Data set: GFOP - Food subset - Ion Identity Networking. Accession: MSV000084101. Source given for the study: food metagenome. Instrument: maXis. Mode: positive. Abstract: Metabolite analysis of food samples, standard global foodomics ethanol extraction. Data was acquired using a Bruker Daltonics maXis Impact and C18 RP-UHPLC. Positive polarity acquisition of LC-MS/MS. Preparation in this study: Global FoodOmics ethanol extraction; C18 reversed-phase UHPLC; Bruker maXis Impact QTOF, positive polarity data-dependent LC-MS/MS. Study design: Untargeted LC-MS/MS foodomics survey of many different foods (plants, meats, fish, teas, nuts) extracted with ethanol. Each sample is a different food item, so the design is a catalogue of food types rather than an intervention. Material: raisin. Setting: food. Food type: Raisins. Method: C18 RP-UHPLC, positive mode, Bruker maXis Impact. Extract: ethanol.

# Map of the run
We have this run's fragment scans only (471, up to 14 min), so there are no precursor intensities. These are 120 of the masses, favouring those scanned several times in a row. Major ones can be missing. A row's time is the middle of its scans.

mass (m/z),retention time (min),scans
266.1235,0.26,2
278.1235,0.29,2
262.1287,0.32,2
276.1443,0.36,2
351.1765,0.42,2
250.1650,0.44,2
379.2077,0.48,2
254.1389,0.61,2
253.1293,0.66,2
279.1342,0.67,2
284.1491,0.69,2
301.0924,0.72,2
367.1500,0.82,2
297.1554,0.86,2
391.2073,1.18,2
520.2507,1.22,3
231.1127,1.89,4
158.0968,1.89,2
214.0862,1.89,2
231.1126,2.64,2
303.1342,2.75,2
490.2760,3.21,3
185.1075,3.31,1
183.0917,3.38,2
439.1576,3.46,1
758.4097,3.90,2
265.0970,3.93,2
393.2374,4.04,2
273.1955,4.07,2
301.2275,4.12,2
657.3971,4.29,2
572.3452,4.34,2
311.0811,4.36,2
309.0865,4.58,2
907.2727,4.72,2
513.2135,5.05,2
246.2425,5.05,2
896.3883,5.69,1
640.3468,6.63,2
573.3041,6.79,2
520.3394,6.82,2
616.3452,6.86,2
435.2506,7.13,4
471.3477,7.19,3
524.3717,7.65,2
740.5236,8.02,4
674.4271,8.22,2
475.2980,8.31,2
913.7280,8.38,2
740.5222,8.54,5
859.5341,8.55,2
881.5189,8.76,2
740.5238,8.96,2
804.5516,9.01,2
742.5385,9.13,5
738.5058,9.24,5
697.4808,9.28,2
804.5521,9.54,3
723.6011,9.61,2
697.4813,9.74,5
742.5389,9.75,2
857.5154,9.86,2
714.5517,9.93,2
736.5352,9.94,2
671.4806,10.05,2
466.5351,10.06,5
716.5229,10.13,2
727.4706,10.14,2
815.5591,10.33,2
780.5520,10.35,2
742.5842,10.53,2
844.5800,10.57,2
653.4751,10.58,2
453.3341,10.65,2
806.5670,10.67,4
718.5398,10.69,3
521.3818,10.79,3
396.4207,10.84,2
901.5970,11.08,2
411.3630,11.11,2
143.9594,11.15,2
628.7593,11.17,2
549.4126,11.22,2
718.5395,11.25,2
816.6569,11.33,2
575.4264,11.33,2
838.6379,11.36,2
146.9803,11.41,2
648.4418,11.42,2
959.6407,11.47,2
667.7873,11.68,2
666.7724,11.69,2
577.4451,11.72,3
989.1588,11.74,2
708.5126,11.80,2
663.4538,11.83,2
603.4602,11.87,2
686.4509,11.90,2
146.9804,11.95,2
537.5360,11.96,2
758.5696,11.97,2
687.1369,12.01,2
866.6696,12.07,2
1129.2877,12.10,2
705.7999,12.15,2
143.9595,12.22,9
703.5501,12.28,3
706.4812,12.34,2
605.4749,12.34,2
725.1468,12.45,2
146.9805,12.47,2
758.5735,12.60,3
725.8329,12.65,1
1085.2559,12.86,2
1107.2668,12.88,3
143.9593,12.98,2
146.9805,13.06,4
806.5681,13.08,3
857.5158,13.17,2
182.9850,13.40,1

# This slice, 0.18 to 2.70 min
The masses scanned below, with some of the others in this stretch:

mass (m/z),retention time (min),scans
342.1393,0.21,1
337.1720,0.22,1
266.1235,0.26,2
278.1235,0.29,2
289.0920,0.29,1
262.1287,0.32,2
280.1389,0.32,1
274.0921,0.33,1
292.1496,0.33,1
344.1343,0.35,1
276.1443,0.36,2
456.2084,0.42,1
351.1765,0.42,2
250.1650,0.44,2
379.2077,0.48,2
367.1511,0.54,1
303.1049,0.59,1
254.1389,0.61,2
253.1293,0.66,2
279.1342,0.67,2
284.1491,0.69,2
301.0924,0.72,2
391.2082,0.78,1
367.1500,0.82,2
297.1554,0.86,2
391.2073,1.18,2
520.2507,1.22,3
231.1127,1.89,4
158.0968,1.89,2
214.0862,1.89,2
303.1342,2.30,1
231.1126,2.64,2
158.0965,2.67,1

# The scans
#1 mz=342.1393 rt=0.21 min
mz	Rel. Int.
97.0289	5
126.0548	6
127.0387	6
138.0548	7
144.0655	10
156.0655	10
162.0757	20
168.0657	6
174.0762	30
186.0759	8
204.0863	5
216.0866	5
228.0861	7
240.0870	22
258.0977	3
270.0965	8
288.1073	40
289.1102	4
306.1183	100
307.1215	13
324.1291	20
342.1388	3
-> Ion C12H24NO10+, likely [M+H]+ of C12H23NO10; structure open. Estimated probability 0.97.
Fragment ions: 97.0289 C5H5O2+; 126.0548 C6H8NO2+; 127.0387 C6H7O3+; 138.0548 C7H8NO2+; 144.0655 C6H10NO3+ (loss of C6H14O7); 156.0655 C7H10NO3+; 162.0757 C6H12NO4+ (loss of C6H12O6); 168.0657 C8H10NO3+; 174.0762 C7H12NO4+ (loss of C5H12O6); 186.0759 C8H12NO4+; 204.0863 C8H14NO5+ (loss of C4H10O5); 216.0866 C9H14NO5+; 228.0861 C10H14NO5+; 240.0870 C11H14NO5+; 270.0965 C12H16NO6+; 288.1073 C12H18NO7+ (loss of 3 H2O); 306.1183 C12H20NO8+ (loss of 2 H2O); 324.1291 C12H22NO9+ (loss of H2O); 342.1388 C12H24NO10+ (precursor)

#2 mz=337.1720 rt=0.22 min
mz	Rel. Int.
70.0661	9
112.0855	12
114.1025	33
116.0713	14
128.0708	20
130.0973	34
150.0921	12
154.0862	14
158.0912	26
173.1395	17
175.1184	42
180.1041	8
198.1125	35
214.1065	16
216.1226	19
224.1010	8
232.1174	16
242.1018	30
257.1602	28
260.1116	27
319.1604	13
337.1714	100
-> Ion C12H25N4O7+, likely [M+H]+ of C12H24N4O7; structure open. Estimated probability 0.95.
Fragment ions: 70.0661 C4H8N+; 114.1025 C5H12N3+; 116.0713 C5H10NO2+; 128.0708 C6H10NO2+; 130.0973 C5H12N3O+; 150.0921 C9H12NO+; 154.0862 C8H12NO2+ (loss of C4H13N3O5); 173.1395 C7H17N4O+ (loss of C5H8O6); 175.1184 C6H15N4O2+ (loss of C6H10O5); 198.1125 C10H16NO3+ (loss of C2H9N3O4); 214.1065 C8H14N4O3+•; 216.1226 C10H18NO4+ (loss of C2H7N3O3); 232.1174 C10H18NO5+ (loss of C2H7N3O2); 242.1018 C11H16NO5+; 257.1602 C11H21N4O3+ (loss of CH4O4); 260.1116 C9H16N4O5+•; 319.1604 C12H23N4O6+ (loss of H2O); 337.1714 C12H25N4O7+ (precursor)
Ranked candidates for C12H24N4O7 [M+H]+: N2-Fructopyranosylarginine, N=C(N)NCCCC(NCC1(O)OCC(O)C(O)C1O)C(=O)O: 0.17; NC(N)=NCCCC(NC(C=O)C(O)C(O)C(O)CO)C(=O)O (in silico): 0.08; NC(N)=NCCCC(NC1C(O)OC(CO)C(O)C1O)C(=O)O: 0.07; NC(N)=NCCCC(NCC(=O)C(O)C(O)C(O)CO)C(=O)O: 0.06; something else: 0.62

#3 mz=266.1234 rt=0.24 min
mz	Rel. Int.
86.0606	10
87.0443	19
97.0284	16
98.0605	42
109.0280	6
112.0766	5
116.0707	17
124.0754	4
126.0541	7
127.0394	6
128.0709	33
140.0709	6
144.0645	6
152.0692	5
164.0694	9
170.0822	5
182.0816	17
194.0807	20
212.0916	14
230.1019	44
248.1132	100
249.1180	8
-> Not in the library, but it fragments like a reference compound (O=CC(NCC(O)C(O)CO)C(O)C(O)C(O)CO) offset by -18.0106 = -H2O. That gives C10H20NO7+. Treat the relationship as a lead only.
Fragment ions: 86.0606 C4H8NO+ (loss of C6H12O6); 87.0443 C4H7O2+ (loss of C6H13NO5); 97.0284 C5H5O2+; 98.0605 C5H8NO+ (loss of C5H12O6); 109.0280 C6H5O2+; 116.0707 C5H10NO2+ (loss of C5H10O5); 127.0394 C6H7O3+; 128.0709 C6H10NO2+ (loss of C4H10O5); 140.0709 C7H10NO2+; 170.0822 C8H12NO3+; 182.0816 C9H12NO3+; 194.0807 C10H12NO3+; 212.0916 C10H14NO4+ (loss of 3 H2O); 230.1019 C10H16NO5+ (loss of 2 H2O); 248.1132 C10H18NO6+ (loss of H2O)

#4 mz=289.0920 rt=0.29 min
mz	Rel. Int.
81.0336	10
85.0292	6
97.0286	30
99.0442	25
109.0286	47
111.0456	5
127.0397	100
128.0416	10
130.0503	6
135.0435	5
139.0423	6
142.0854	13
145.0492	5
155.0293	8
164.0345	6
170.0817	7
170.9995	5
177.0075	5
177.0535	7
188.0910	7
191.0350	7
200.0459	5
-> The ion is C12H17O8+. Estimated probability 1.00.
Fragment ions: 81.0336 C5H5O+; 85.0292 C4H5O2+; 97.0286 C5H5O2+ (loss of C7H12O6); 99.0442 C5H7O2+ (loss of C7H10O6); 109.0286 C6H5O2+ (loss of C6H12O6); 127.0397 C6H7O3+ (loss of C6H10O5); 135.0435 C8H7O2+ (loss of C4H10O6); 145.0492 C6H9O4+ (loss of C6H8O4); 191.0350 C10H7O4+

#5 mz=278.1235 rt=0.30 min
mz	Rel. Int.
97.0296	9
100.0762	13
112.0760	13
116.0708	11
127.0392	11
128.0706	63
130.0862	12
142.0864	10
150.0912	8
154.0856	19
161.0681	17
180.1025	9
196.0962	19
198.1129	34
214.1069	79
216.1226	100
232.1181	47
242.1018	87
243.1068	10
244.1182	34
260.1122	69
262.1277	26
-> Ion C11H20NO7+, likely [M+H]+ of C11H19NO7; structure open. Estimated probability 0.97. Likely class: Carboxylic acids and derivatives.
Fragment ions: 100.0762 C5H10NO+ (loss of C6H10O6); 112.0760 C6H10NO+ (loss of C5H10O6); 116.0708 C5H10NO2+ (loss of C6H10O5); 127.0392 C6H7O3+ (loss of C5H13NO4); 128.0706 C6H10NO2+ (loss of C5H10O5); 130.0862 C6H12NO2+ (loss of C5H8O5); 142.0864 C7H12NO2+ (loss of C4H8O5); 150.0912 C9H12NO+; 154.0856 C8H12NO2+ (loss of C3H8O5); 180.1025 C10H14NO2+; 196.0962 C10H14NO3+; 198.1129 C10H16NO3+ (loss of CH4O4); 214.1069 C10H16NO4+ (loss of CH2O2 + H2O); 216.1226 C10H18NO4+ (loss of CH2O3); 232.1181 C10H18NO5+ (loss of CH2O2); 242.1018 C11H16NO5+ (loss of 2 H2O); 260.1122 C11H18NO6+ (loss of H2O)
Ranked candidates for C11H19NO7 [M+H]+: O=C(CN1CCCC1C(=O)O)C(O)C(O)C(O)CO: 0.25; O=C(O)C1CCCN1CC1(O)OCC(O)C(O)C1O: 0.12; N-(1-Deoxy-1-fructosyl)proline, O=C(O)C1CCCN1CC1(O)OC(CO)C(O)C1O: 0.07; O=C(O)C1CCCN1C1C(O)OC(CO)C(O)C1O: 0.05; something else: 0.51

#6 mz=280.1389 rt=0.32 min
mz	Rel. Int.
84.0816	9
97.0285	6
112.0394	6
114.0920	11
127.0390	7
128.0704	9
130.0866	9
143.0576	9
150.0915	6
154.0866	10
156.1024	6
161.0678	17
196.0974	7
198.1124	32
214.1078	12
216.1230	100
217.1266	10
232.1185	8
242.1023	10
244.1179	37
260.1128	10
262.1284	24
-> Ion C11H22NO7+, likely [M+H]+ of C11H21NO7; structure open. Estimated probability 0.98. Likely class: Carboxylic acids and derivatives.
Fragment ions: 84.0816 C5H10N+ (loss of C6H12O7); 97.0285 C5H5O2+; 112.0394 C5H6NO2+; 114.0920 C6H12NO+ (loss of C5H10O6); 127.0390 C6H7O3+; 128.0704 C6H10NO2+ (loss of C5H12O5); 130.0866 C6H12NO2+ (loss of C5H10O5); 150.0915 C9H12NO+; 154.0866 C8H12NO2+; 156.1024 C8H14NO2+ (loss of C3H8O5); 196.0974 C10H14NO3+; 198.1124 C10H16NO3+; 214.1078 C10H16NO4+; 216.1230 C10H18NO4+ (loss of CH2O2 + H2O); 232.1185 C10H18NO5+ (loss of CH4O2); 244.1179 C11H18NO5+ (loss of 2 H2O); 262.1284 C11H20NO6+ (loss of H2O)
Ranked candidates for C11H21NO7 [M+H]+: CC(C)C(NCC(=O)C(O)C(O)C(O)CO)C(=O)O: 0.22; N-(1-Deoxy-1-fructosyl)valine, CC(C)C(NCC1(O)OC(CO)C(O)C1O)C(=O)O: 0.20; N-(1-deoxy-fructopyranos-1-yl)-valine betaine, CC(C)C(NCC1(O)OCC(O)C(O)C1O)C(=O)O: 0.19; CC(C)C(NC(C=O)C(O)C(O)C(O)CO)C(=O)O: 0.08; something else: 0.31

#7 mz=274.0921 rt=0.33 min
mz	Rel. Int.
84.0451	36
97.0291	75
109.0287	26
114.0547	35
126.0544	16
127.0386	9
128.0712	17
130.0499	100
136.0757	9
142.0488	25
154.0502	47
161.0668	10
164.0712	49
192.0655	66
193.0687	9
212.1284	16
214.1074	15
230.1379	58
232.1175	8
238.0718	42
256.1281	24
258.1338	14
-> C11H16NO7+ fits the precursor's mass; [M+H]+ of C11H15NO7. Structure not assigned.
Fragment ions: 84.0451 C4H6NO+ (loss of C7H10O6); 97.0291 C5H5O2+ (loss of C6H11NO5); 109.0287 C6H5O2+ (loss of C5H11NO5); 114.0547 C5H8NO2+ (loss of C6H8O5); 126.0544 C6H8NO2+ (loss of C5H8O5); 127.0386 C6H7O3+ (loss of C5H9NO4); 128.0712 C6H10NO2+ (loss of C5H6O5); 130.0499 C5H8NO3+ (loss of C6H8O4); 136.0757 C8H10NO+ (loss of C3H6O6); 154.0502 C7H8NO3+ (loss of C4H8O4); 164.0712 C9H10NO2+ (loss of C2H6O5); 192.0655 C10H10NO3+; 238.0718 C11H12NO5+ (loss of 2 H2O)

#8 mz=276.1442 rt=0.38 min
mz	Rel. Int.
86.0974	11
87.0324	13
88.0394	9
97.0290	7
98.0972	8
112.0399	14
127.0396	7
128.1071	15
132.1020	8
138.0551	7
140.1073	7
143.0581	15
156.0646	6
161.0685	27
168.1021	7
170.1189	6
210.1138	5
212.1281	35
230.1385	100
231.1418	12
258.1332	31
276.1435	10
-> The ion is C12H22NO6+. Estimated probability 1.00. Likely class: Carboxylic acids and derivatives.
Fragment ions: 86.0974 C5H12N+ (loss of C7H10O6); 88.0394 C3H6NO2+ (loss of C9H16O4); 97.0290 C5H5O2+ (loss of C7H17NO4); 98.0972 C6H12N+ (loss of C6H10O6); 112.0399 C5H6NO2+ (loss of C7H16O4); 127.0396 C6H7O3+ (loss of C6H15NO3); 128.1071 C7H14NO+ (loss of C5H8O5); 132.1020 C6H14NO2+ (loss of C6H8O4); 138.0551 C7H8NO2+; 140.1073 C8H14NO+ (loss of C4H8O5); 168.1021 C9H14NO2+ (loss of C3H8O4); 212.1281 C11H18NO3+ (loss of CH2O2 + H2O); 230.1385 C11H20NO4+ (loss of CH2O2); 258.1332 C12H20NO5+ (loss of H2O); 276.1435 C12H22NO6+ (precursor)

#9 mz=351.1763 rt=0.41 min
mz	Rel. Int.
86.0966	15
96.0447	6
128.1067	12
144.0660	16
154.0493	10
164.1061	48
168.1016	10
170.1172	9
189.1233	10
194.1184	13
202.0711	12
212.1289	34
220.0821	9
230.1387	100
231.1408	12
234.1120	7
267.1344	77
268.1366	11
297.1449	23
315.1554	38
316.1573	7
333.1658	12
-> Ion C14H27N2O8+, likely [M+H]+ of C14H26N2O8; structure open. Estimated probability 0.99. Likely class: Carboxylic acids and derivatives.
Fragment ions: 86.0966 C5H12N+; 96.0447 C5H6NO+; 128.1067 C7H14NO+; 144.0660 C6H10NO3+; 154.0493 C7H8NO3+; 168.1016 C9H14NO2+ (loss of C5H13NO6); 170.1172 C9H16NO2+ (loss of C5H11NO6); 189.1233 C8H17N2O3+ (loss of C6H10O5); 194.1184 C11H16NO2+; 202.0711 C8H12NO5+ (loss of C6H15NO3); 212.1289 C11H18NO3+ (loss of C3H9NO5); 220.0821 C8H14NO6+ (loss of C6H13NO2); 230.1387 C11H20NO4+ (loss of C3H7NO4); 234.1120 C13H16NO3+; 267.1344 C13H19N2O4+; 297.1449 C14H21N2O5+ (loss of 3 H2O); 315.1554 C14H23N2O6+ (loss of 2 H2O); 333.1658 C14H25N2O7+ (loss of H2O)
Ranked candidates for C14H26N2O8 [M+H]+: CC(C)CC(NCC(=O)C(O)C(O)C(O)CO)C(=O)NCC(=O)O (in silico): 0.10; CCC(C)C(NCC(=O)C(O)C(O)C(O)CO)C(=O)NCC(=O)O (in silico): 0.04; something else: 0.86

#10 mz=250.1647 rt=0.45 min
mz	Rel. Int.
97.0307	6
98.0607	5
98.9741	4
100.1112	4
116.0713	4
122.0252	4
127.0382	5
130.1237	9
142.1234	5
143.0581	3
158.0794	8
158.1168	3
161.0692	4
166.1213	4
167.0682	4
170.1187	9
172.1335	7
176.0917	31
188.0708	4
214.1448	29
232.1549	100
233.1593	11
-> Ion C11H24NO5+, likely [M+H]+ of C11H23NO5; structure open. Estimated probability 0.97. Likely class: Organooxygen compounds.
Fragment ions: 98.0607 C5H8NO+; 100.1112 C6H14N+ (loss of C5H10O5); 116.0713 C5H10NO2+ (loss of C6H14O3); 127.0382 C6H7O3+; 130.1237 C7H16NO+ (loss of C4H8O4); 142.1234 C8H16NO+ (loss of C3H8O4); 170.1187 C9H16NO2+; 172.1335 C9H18NO2+ (loss of C2H6O3); 176.0917 C7H14NO4+ (loss of C4H10O); 214.1448 C11H20NO3+ (loss of 2 H2O); 232.1549 C11H22NO4+ (loss of H2O)
Ranked candidates for C11H23NO5 [M+H]+: 3,4,5,6-tetrahydroxy-2-(pentylamino)hexanal, CCCCCNC(C=O)C(O)C(O)C(O)CO: 0.17; CC(C)CCNC(C=O)C(O)C(O)C(O)CO (in silico): 0.06; CC(C)CCNCC1OC(O)(CO)C(O)C1O: 0.04; something else: 0.73

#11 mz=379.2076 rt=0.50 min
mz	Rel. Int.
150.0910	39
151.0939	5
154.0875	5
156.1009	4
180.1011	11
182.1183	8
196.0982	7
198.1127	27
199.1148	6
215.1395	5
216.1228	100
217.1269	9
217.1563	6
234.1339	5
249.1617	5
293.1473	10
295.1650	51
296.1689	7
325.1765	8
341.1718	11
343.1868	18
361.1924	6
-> Ion C16H31N2O8+, likely [M+H]+ of C16H30N2O8; structure open. Estimated probability 0.98. Likely class: Carboxylic acids and derivatives.
Fragment ions: 150.0910 C9H12NO+; 154.0875 C8H12NO2+; 182.1183 C10H16NO2+ (loss of C6H15NO6); 198.1127 C10H16NO3+ (loss of C6H15NO5); 215.1395 C10H19N2O3+ (loss of C6H12O5); 216.1228 C10H18NO4+ (loss of C6H13NO4); 234.1339 C10H20NO5+ (loss of C6H11NO3); 295.1650 C15H23N2O4+; 325.1765 C16H25N2O5+ (loss of 3 H2O); 343.1868 C16H27N2O6+ (loss of 2 H2O)
Ranked candidates for C16H30N2O8 [M+H]+: CC(C)C(NC(=O)C(NCC(=O)C(O)C(O)C(O)CO)C(C)C)C(=O)O (in silico): 0.10; CC(C)C(NC(=O)C(NCC1(O)OCC(O)C(O)C1O)C(C)C)C(=O)O (in silico): 0.04; something else: 0.86

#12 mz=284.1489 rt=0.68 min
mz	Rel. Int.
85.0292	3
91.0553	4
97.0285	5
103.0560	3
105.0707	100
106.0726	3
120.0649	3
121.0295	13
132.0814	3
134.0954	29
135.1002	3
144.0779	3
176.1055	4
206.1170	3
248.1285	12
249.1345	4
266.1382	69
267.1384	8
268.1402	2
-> Ion C14H22NO5+, likely [M+H]+ of C14H21NO5; structure open. Estimated probability 0.97.
Fragment ions: 97.0285 C5H5O2+ (loss of C9H17NO3); 105.0707 C8H9+ (loss of C6H13NO5); 121.0295 C7H5O2+ (loss of C7H17NO3); 248.1285 C14H18NO3+ (loss of 2 H2O); 266.1382 C14H20NO4+ (loss of H2O)
Ranked candidates for C14H21NO5 [M+H]+: 3,4,5,6-tetrahydroxy-2-(2-phenylethylamino)hexanal, O=CC(NCCc1ccccc1)C(O)C(O)C(O)CO: 0.14; OCC1OC(O)(CNCCc2ccccc2)C(O)C1O (in silico): 0.05; OC1COC(O)(CNCCc2ccccc2)C(O)C1O (in silico): 0.05; OCC1(O)OC(CNCCc2ccccc2)C(O)C1O: 0.03; something else: 0.73

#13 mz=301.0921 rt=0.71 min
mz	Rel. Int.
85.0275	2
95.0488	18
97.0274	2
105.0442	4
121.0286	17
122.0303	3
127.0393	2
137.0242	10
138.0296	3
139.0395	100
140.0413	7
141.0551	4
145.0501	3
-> Ion C13H17O8+, likely [M+H]+ of C13H16O8; structure open. Estimated probability 0.97. Likely class: Organooxygen compounds.
Fragment ions: 95.0488 C6H7O+; 121.0286 C7H5O2+ (loss of C6H12O6); 137.0242 C7H5O3+ (loss of C6H12O5); 139.0395 C7H7O3+ (loss of C6H10O5); 141.0551 C7H9O3+ (loss of C6H8O5)
Ranked candidates for C13H16O8 [M+H]+: Benzoic acid + 1O, O-Hex, O=C(O)c1ccc(OC2OC(CO)C(O)C(O)C2O)cc1: 0.10; 1-(4-Hydroxybenzoyl)glucose, O=C(OC1OC(CO)C(O)C(O)C1O)c1ccc(O)cc1: 0.09; something else: 0.81

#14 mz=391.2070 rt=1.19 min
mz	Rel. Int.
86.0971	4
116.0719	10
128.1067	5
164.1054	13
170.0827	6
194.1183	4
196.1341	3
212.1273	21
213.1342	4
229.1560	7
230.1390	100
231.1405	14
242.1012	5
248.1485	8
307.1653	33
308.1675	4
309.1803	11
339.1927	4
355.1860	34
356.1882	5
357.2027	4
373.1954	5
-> Ion C17H31N2O8+, likely [M+H]+ of C17H30N2O8; structure open. Estimated probability 0.93. Likely class: Carboxylic acids and derivatives.
Fragment ions: 86.0971 C5H12N+; 128.1067 C7H14NO+; 194.1183 C11H16NO2+ (loss of C6H15NO6); 229.1560 C11H21N2O3+ (loss of C6H10O5); 230.1390 C11H20NO4+ (loss of C6H11NO4); 307.1653 C16H23N2O4+; 309.1803 C16H25N2O4+; 355.1860 C17H27N2O6+ (loss of 2 H2O)
Ranked candidates for C17H30N2O8 [M+H]+: CC(C)CC(NCC(=O)C(O)C(O)C(O)CO)C(=O)N1CCCC1C(=O)O (in silico): 0.17; CCC(C)C(NCC(=O)C(O)C(O)C(O)CO)C(=O)N1CCCC1C(=O)O (in silico): 0.03; something else: 0.80

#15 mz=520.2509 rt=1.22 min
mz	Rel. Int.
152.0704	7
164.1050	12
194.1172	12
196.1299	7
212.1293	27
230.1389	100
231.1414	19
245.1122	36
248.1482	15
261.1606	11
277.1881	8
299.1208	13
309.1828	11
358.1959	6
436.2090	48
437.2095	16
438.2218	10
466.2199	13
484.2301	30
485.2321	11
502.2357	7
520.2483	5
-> Ion C22H38N3O11+, likely [M+H]+ of C22H37N3O11; structure open. Estimated probability 0.76. Likely class: Carboxylic acids and derivatives.
Fragment ions: 152.0704 C8H10NO2+; 194.1172 C11H16NO2+; 196.1299 C6H18N3O4+; 212.1293 C11H18NO3+; 230.1389 C11H20NO4+; 261.1606 C15H21N2O2+; 309.1828 C19H23N3O+•; 436.2090 C21H30N3O7+; 466.2199 C22H32N3O8+ (loss of 3 H2O); 484.2301 C22H34N3O9+ (loss of 2 H2O); 520.2483 C22H38N3O11+ (precursor)

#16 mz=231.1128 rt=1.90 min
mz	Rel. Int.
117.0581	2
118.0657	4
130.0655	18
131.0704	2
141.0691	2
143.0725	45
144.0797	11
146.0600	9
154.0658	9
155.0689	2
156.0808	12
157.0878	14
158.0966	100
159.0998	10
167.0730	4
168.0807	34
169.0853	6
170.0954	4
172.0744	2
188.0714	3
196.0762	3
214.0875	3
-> Level 2: Tetrahydroharman-3-carboxylic acid | C13H14N2O2 | [M+H]+ | c1cccc2[nH]c3c(c12)CC(C(=O)O)NC3C Isomers are not excluded. Class: Alkaloids and derivatives > Harmala alkaloids.
Fragment ions: 118.0657 C8H8N+ (loss of C5H7NO2); 130.0655 C9H8N+ indolylmethyl (quinolinium); 143.0725 C10H9N+•; 146.0600 C9H8NO+ (loss of C4H7NO); 154.0658 C11H8N+ (loss of C2H7NO2); 156.0808 C11H10N+ (loss of C2H5NO2); 158.0966 C11H12N+ (loss of C2H3NO2); 168.0807 C12H10N+ (loss of CH5NO2); 188.0714 C11H10NO2+ (loss of C2H5N); 196.0762 C13H10NO+ (loss of H2O + NH3); 214.0875 C13H12NO2+ (loss of NH3)

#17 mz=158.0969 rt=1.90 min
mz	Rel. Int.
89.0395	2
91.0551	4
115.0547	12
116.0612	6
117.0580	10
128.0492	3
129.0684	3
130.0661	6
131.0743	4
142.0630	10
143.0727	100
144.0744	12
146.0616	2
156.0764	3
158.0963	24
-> The ion is C11H12N+. Possibly formed in the source. Estimated probability 1.00.
Fragment ions: 91.0551 C7H7+ (loss of C4H5N); 115.0547 C9H7+ (loss of C2H5N); 117.0580 C8H7N+•; 130.0661 C9H8N+ (loss of C2H4); 143.0727 C10H9N+•; 158.0963 C11H12N+ (precursor)

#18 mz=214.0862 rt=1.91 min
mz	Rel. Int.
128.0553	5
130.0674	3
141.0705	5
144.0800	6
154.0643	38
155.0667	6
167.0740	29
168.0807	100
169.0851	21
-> Comes out with scan 16, and the two masses fit one molecule, C13H14N2O2, as [M+H]+ there and [M+H-NH3]+ here. The ion is then C13H12NO2+.
Fragment ions: 141.0705 C11H9+ (loss of C2H3NO2); 167.0740 C12H9N+•; 168.0807 C12H10N+ (loss of CH2O2)

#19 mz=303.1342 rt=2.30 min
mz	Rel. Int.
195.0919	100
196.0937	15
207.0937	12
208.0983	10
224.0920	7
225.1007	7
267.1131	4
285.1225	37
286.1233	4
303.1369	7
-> [M+H]+ of C16H18N2O4; a weak lead is Aspergillspin B, OCC(O)C(O)CC(O)c1nccc2c1[nH]c1ccccc12 or something close to it. Estimated probability 0.52. Likely class: Harmala alkaloids.
Fragment ions: 195.0919 C13H11N2+ (loss of C3H8O4); 224.0920 C11H14NO4+ (loss of C5H5N); 303.1369 C16H19N2O4+ (precursor)
Ranked candidates for C16H18N2O4 [M+H]+: Aspergillspin B, OCC(O)C(O)CC(O)c1nccc2c1[nH]c1ccccc12: 0.37; something else: 0.63

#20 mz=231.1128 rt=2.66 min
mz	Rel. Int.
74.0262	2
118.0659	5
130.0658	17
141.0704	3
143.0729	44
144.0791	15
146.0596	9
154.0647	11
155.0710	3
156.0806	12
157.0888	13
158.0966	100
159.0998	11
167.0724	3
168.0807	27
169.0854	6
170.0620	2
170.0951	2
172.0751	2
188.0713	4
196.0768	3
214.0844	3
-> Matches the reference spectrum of Tetrahydroharman-3-carboxylic acid. Formula C13H14N2O2, ion [M+H]+, structure CC1NC(C(=O)O)Cc2c1[nH]c1ccccc21. (Harmala alkaloids).
Fragment ions: 118.0659 C8H8N+ (loss of C5H7NO2); 130.0658 C9H8N+ indolylmethyl (quinolinium); 143.0729 C10H9N+•; 146.0596 C9H8NO+ (loss of C4H7NO); 154.0647 C11H8N+ (loss of C2H7NO2); 156.0806 C11H10N+ (loss of C2H5NO2); 157.0888 C11H11N+•; 158.0966 C11H12N+ (loss of C2H3NO2); 168.0807 C12H10N+ (loss of CH5NO2); 188.0713 C11H10NO2+ (loss of C2H5N); 196.0768 C13H10NO+ (loss of H2O + NH3)

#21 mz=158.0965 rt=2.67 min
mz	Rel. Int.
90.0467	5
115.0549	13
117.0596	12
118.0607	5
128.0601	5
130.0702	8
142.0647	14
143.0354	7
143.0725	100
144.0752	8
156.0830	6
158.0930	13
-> The ion is C11H12N+. Possibly formed in the source. Estimated probability 1.00.
Fragment ions: 115.0549 C9H7+ (loss of C2H5N); 142.0647 C10H8N+ (loss of CH4); 143.0725 C10H9N+•

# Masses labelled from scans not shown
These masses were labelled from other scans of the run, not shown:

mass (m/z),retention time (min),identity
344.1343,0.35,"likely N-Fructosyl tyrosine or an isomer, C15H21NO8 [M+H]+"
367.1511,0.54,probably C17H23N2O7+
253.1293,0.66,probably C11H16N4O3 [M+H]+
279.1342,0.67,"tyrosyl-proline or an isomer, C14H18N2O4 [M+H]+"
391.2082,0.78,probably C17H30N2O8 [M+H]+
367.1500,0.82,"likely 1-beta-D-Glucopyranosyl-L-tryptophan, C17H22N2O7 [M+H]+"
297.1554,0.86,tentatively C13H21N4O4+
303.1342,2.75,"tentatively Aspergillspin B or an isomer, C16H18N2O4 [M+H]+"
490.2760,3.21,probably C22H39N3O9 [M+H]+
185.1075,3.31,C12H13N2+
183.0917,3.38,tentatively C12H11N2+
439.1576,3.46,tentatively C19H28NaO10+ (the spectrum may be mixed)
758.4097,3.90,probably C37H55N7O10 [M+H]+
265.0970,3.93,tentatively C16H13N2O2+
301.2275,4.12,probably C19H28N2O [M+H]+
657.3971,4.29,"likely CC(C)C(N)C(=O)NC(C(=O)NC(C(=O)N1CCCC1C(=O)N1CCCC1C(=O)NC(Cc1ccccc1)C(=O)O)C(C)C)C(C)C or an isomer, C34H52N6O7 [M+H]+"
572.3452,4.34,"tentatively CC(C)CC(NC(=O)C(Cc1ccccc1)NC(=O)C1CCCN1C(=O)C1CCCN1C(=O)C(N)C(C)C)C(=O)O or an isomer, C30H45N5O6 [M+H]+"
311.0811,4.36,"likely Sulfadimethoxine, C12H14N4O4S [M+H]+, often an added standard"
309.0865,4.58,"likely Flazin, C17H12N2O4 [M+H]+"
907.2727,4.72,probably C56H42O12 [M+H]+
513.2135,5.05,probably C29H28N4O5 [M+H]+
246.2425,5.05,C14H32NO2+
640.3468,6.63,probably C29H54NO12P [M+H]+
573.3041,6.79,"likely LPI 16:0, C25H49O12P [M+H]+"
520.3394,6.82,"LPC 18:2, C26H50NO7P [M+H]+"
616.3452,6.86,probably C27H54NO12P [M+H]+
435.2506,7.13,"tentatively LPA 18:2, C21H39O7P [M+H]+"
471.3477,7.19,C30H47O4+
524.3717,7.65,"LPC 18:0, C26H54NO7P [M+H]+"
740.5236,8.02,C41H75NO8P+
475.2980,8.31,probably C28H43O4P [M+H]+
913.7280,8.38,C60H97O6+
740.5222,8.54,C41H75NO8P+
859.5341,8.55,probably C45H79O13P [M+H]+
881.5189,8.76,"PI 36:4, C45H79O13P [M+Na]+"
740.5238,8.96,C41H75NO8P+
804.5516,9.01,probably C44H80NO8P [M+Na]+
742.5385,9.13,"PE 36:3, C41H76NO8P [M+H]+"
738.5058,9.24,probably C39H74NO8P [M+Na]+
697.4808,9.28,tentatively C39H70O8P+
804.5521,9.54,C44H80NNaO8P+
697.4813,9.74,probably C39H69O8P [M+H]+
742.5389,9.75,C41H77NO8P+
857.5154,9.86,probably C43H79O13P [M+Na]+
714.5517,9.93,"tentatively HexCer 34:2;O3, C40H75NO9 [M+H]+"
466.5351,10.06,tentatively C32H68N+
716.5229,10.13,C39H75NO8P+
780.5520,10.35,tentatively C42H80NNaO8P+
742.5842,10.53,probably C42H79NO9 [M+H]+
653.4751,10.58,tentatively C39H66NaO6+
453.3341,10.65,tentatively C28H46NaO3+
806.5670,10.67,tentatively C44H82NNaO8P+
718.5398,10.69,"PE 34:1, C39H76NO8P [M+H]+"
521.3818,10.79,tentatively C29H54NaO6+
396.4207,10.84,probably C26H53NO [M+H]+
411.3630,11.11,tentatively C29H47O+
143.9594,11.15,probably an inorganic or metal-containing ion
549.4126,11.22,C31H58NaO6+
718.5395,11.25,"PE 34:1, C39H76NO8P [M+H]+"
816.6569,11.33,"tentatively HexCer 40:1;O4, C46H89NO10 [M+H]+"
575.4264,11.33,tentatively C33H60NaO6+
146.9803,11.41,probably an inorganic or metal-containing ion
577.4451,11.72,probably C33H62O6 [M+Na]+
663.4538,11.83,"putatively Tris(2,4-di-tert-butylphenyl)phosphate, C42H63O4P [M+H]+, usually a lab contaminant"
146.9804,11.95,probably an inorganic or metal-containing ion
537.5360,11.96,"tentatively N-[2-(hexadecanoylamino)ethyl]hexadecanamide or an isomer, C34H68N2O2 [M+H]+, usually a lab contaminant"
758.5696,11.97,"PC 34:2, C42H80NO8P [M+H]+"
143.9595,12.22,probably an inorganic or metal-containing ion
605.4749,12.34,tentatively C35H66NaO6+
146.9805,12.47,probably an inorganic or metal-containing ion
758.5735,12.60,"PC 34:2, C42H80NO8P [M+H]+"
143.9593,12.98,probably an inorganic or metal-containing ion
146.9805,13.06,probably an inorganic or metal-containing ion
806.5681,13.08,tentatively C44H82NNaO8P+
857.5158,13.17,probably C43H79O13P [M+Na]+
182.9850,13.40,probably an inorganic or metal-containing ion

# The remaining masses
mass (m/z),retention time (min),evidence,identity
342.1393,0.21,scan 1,probably C12H23NO10 [M+H]+
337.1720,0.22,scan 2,probably C12H24N4O7 [M+H]+
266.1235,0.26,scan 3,C10H20NO7+
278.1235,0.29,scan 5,probably C11H19NO7 [M+H]+
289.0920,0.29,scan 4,C12H17O8+
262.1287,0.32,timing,probably [M+H-H2O]+ of the molecule that gives 280.1389 (C11H21NO7)
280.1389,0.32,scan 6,probably C11H21NO7 [M+H]+
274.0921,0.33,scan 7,probably C11H15NO7 [M+H]+
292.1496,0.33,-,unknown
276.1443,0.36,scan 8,C12H22NO6+
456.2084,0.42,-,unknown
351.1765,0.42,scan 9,probably C14H26N2O8 [M+H]+
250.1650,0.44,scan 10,probably C11H23NO5 [M+H]+
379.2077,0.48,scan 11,probably C16H30N2O8 [M+H]+
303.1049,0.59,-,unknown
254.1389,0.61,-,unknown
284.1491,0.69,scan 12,probably C14H21NO5 [M+H]+
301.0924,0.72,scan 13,probably C13H16O8 [M+H]+
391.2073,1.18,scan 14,probably C17H30N2O8 [M+H]+
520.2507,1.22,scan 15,probably C22H37N3O11 [M+H]+
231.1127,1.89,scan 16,"putatively Tetrahydroharman-3-carboxylic acid, C13H14N2O2 [M+H]+"
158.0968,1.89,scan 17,C11H12N+
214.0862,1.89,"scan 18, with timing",probably [M+H-NH3]+ of the molecule that gives 231.1127 (putatively Tetrahydroharman-3-carboxylic acid)
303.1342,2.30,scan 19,"tentatively Aspergillspin B or an isomer, C16H18N2O4 [M+H]+"
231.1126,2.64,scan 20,"putatively Tetrahydroharman-3-carboxylic acid, C13H14N2O2 [M+H]+"
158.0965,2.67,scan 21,C11H12N+
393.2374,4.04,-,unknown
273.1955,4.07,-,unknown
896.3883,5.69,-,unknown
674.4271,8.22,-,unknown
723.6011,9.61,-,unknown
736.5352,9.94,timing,probably [M+Na]+ of the molecule that gives 714.5517 (tentatively HexCer 34:2;O3)
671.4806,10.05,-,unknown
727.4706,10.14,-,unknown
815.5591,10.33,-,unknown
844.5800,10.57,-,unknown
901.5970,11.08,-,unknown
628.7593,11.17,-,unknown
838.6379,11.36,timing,probably [M+Na]+ of the molecule that gives 816.6569 (tentatively HexCer 40:1;O4)
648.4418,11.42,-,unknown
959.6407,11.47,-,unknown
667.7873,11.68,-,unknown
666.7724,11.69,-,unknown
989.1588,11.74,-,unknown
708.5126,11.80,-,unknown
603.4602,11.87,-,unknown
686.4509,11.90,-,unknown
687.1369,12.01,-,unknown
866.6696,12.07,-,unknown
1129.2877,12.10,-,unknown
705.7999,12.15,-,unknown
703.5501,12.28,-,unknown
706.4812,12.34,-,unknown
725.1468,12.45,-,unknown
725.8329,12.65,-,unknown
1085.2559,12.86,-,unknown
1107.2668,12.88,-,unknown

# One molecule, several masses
- At 0.32 min, 2 masses probably come from one molecule, C11H21NO7: 280.1389 [M+H]+ and 262.1287 [M+H-H2O]+.
- At 1.89 min, 2 masses probably come from one molecule, putatively Tetrahydroharman-3-carboxylic acid (C13H14N2O2): 231.1127 [M+H]+ and 214.0862 [M+H-NH3]+.
- At 9.93 min, 2 masses probably come from one molecule, tentatively HexCer 34:2;O3 (C40H75NO9): 714.5517 [M+H]+ and 736.5352 [M+Na]+.
- At 11.33 min, 2 masses probably come from one molecule, tentatively HexCer 40:1;O4 (C46H89NO10): 816.6569 [M+H]+ and 838.6379 [M+Na]+.